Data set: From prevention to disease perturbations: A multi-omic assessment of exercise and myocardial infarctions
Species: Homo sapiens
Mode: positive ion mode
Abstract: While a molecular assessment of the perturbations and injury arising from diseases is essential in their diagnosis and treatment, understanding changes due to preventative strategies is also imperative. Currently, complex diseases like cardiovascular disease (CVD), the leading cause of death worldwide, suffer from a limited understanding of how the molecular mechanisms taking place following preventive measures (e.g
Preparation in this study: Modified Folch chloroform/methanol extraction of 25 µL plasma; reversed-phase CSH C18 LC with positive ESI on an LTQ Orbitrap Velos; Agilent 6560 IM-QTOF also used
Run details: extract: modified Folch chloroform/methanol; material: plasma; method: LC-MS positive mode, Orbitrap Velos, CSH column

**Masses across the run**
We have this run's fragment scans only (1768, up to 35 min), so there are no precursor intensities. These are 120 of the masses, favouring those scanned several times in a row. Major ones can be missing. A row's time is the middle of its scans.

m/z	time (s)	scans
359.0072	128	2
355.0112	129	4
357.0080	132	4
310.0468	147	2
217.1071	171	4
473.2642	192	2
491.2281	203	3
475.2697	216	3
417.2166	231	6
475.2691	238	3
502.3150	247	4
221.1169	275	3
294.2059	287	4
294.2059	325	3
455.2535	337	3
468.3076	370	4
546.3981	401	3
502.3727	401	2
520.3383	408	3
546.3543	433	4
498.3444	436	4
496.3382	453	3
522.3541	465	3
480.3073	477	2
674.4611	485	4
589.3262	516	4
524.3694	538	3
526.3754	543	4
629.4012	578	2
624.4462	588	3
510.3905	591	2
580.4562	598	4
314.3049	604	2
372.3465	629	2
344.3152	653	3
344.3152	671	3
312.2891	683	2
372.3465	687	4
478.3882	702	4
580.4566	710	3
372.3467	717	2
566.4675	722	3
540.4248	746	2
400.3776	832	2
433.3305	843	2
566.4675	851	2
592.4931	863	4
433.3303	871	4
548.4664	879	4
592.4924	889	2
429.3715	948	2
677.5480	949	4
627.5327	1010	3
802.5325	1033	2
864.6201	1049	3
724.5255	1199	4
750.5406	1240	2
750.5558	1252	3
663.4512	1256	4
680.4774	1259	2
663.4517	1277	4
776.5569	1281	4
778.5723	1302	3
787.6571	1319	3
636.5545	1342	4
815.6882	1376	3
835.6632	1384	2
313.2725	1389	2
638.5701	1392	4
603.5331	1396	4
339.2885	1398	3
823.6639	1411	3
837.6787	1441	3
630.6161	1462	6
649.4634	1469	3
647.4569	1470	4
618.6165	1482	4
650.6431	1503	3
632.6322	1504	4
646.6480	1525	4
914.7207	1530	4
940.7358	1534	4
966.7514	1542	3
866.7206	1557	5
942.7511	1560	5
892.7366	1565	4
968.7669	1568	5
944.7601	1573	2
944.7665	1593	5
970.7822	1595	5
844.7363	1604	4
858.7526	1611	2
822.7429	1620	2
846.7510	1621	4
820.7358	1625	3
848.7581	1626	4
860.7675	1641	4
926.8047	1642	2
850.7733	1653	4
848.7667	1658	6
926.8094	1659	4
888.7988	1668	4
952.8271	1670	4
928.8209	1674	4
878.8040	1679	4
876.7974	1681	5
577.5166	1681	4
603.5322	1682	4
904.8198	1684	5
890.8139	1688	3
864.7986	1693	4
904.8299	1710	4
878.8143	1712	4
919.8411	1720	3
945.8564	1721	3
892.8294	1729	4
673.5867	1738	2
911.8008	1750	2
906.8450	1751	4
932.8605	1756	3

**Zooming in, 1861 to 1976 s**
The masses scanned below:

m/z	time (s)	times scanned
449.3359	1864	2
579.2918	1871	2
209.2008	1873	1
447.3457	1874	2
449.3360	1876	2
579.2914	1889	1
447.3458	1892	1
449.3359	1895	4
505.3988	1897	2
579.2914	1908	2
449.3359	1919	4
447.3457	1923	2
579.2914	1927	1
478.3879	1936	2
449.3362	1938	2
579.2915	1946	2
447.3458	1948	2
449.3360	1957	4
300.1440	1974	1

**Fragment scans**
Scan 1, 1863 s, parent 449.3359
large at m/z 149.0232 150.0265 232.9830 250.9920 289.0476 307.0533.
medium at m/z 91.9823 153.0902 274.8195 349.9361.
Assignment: Ion formula probably C26H45N2O4+. This scan alone may not settle the call.

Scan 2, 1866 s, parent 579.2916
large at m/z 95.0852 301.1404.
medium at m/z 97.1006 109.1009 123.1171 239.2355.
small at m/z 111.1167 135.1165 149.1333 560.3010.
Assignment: Ion formula probably C32H44NaO8+.
Assigned peaks: 301.1404 C16H22NaO4+ | 149.1333 C11H17+ | 135.1165 C10H15+ | 123.1171 C9H15+ | 111.1167 C8H15+ | 109.1009 C8H13+ | 97.1006 C7H13+ | 95.0852 C7H11+

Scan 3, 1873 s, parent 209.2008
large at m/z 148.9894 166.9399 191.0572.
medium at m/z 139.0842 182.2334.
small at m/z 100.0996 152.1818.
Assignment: Reads as siloxane background ion. This scan alone may not settle the call.

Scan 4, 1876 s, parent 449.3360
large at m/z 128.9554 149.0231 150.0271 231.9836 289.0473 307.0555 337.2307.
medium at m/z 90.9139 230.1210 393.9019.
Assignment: Ion formula probably C26H45N2O4+. This scan alone may not settle the call.

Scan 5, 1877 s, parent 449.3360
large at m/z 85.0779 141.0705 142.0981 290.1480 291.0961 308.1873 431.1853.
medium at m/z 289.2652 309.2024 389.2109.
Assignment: Ion formula probably C26H45N2O4+. This scan alone may not settle the call. Much of the strong signal is not assigned to this ion.

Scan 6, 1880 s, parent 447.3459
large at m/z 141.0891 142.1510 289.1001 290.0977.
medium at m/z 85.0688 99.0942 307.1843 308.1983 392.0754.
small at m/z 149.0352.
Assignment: Ion formula probably C28H47O4+. This scan alone may not settle the call. Much of the strong signal is not assigned to this ion.

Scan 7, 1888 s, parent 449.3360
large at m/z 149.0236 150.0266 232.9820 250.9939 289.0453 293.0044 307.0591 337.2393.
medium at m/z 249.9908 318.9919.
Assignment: Ion formula probably C26H45N2O4+. This scan alone may not settle the call.

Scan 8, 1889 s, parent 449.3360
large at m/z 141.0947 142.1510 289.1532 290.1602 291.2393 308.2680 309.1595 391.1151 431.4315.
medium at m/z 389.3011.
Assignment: Ion formula probably C26H45N2O4+. This scan alone may not settle the call. Much of the strong signal is not assigned to this ion.

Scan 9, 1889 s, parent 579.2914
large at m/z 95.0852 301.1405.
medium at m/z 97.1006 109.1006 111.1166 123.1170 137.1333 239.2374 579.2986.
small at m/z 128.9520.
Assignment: Ion formula probably C32H44NaO8+.
Assigned peaks: 579.2986 C32H44NaO8+ precursor | 301.1405 C16H22NaO4+ | 239.2374 C16H31O+ | 123.1170 C9H15+ | 111.1166 C8H15+ | 109.1006 C8H13+ | 97.1006 C7H13+ | 95.0852 C7H11+

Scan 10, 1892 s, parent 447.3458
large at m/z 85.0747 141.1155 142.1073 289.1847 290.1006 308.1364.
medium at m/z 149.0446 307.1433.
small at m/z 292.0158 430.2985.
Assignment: Ion formula probably C28H47O4+. This scan alone may not settle the call. Much of the strong signal is not assigned to this ion.

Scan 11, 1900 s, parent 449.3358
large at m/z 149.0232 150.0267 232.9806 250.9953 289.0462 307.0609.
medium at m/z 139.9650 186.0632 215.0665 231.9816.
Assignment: Ion formula probably C26H45N2O4+.

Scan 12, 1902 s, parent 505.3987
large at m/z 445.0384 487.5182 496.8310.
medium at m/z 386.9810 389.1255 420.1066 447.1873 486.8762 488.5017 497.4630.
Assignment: Ion formula probably C30H53N2O4+. This scan alone may not settle the call. Much of the strong signal is not assigned to this ion.

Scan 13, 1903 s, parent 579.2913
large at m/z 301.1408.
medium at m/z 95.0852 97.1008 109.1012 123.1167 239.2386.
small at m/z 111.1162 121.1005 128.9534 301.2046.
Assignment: Ion formula probably C32H44NaO8+.
Assigned peaks: 301.1408 C16H22NaO4+ | 123.1167 C9H15+ | 121.1005 C9H13+ | 111.1162 C8H15+ | 109.1012 C8H13+ | 97.1008 C7H13+ | 95.0852 C7H11+

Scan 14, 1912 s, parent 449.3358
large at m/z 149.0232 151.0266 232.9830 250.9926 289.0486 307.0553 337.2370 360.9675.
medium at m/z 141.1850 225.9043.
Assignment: Ion formula probably C26H45N2O4+. This scan alone may not settle the call.

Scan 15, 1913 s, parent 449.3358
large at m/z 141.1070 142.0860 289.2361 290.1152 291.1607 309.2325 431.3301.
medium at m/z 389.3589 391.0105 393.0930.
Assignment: Ion formula probably C26H45N2O4+.

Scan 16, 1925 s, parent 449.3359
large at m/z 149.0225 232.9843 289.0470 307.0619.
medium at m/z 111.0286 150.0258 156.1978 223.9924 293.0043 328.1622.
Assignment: Ion formula probably C26H45N2O4+. This scan alone may not settle the call.

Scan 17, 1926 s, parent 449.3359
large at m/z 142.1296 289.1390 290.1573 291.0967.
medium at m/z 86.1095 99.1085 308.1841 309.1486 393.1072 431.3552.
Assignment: Ion formula probably C26H45N2O4+. This scan alone may not settle the call. Much of the strong signal is not assigned to this ion.

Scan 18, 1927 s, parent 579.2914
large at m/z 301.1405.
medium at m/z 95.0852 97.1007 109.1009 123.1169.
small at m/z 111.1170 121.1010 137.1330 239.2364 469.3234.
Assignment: Ion formula probably C32H44NaO8+.
Assigned peaks: 301.1405 C16H22NaO4+ | 239.2364 C16H31O+ | 137.1330 C10H17+ | 123.1169 C9H15+ | 121.1010 C9H13+ | 111.1170 C8H15+ | 109.1009 C8H13+ | 97.1007 C7H13+ | 95.0852 C7H11+

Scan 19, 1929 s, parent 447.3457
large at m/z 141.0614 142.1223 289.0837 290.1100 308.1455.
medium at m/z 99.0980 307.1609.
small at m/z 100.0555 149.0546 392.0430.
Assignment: Ion formula probably C28H47O4+. This scan alone may not settle the call. Much of the strong signal is not assigned to this ion.

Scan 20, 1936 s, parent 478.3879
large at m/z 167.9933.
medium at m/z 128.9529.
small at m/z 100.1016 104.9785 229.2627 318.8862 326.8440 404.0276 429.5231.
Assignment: Ion formula probably C29H52NO4+. This scan alone may not settle the call. Much of the strong signal is not assigned to this ion.

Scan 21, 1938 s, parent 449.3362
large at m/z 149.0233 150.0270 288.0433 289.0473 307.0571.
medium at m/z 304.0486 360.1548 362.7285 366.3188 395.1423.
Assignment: Ion formula probably C26H45N2O4+. This scan alone may not settle the call.

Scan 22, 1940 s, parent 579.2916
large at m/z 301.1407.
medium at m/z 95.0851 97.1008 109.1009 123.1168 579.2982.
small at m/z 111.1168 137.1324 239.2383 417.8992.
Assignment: Ion formula probably C32H44NaO8+.
Assigned peaks: 579.2982 C32H44NaO8+ precursor | 301.1407 C16H22NaO4+ | 137.1324 C10H17+ | 123.1168 C9H15+ | 111.1168 C8H15+ | 109.1009 C8H13+ | 97.1008 C7H13+ | 95.0851 C7H11+

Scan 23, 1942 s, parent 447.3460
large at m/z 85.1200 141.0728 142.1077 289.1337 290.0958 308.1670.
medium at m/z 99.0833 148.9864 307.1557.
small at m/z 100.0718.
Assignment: Ion formula probably C28H47O4+. This scan alone may not settle the call. Much of the strong signal is not assigned to this ion.

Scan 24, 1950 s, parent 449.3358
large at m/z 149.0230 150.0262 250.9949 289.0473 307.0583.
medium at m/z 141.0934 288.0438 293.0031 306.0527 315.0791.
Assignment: Ion formula probably C26H45N2O4+. This scan alone may not settle the call.

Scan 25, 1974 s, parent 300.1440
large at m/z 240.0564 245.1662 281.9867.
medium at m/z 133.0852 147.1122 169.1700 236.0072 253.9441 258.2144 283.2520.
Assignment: By mass alone: 147.1122 C6H15N2O2+.

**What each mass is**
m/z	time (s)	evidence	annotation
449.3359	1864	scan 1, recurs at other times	tentatively C26H45N2O4+ (perhaps background, or a peak's tail)
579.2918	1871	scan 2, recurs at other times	tentatively C32H44NaO8+ (perhaps background, or a peak's tail)
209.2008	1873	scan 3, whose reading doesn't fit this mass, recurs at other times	not assigned (perhaps background, or a peak's tail)
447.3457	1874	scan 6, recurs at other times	tentatively C28H47O4+ (the spectrum may be mixed) (perhaps background, or a peak's tail)
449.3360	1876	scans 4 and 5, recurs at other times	tentatively C26H45N2O4+ (perhaps background, or a peak's tail)
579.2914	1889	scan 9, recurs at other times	tentatively C32H44NaO8+ (perhaps background, or a peak's tail)
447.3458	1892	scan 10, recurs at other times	tentatively C28H47O4+ (the spectrum may be mixed) (perhaps background, or a peak's tail)
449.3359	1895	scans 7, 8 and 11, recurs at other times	tentatively C26H45N2O4+ (perhaps background, or a peak's tail)
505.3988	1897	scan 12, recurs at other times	tentatively C30H53N2O4+ (the spectrum may be mixed) (perhaps background, or a peak's tail)
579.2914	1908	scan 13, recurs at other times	tentatively C32H44NaO8+ (perhaps background, or a peak's tail)
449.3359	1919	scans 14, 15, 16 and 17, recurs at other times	tentatively C26H45N2O4+ (perhaps background, or a peak's tail)
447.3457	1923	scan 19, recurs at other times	tentatively C28H47O4+ (the spectrum may be mixed) (perhaps background, or a peak's tail)
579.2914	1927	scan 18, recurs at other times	tentatively C32H44NaO8+ (perhaps background, or a peak's tail)
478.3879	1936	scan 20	tentatively C29H52NO4+ (the spectrum may be mixed)
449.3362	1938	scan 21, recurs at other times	tentatively C26H45N2O4+ (perhaps background, or a peak's tail)
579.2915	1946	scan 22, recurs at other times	tentatively C32H44NaO8+ (perhaps background, or a peak's tail)
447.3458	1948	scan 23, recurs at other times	tentatively C28H47O4+ (the spectrum may be mixed) (perhaps background, or a peak's tail)
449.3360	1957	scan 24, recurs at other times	tentatively C26H45N2O4+ (perhaps background, or a peak's tail)
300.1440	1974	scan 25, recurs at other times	not assigned (perhaps background, or a peak's tail)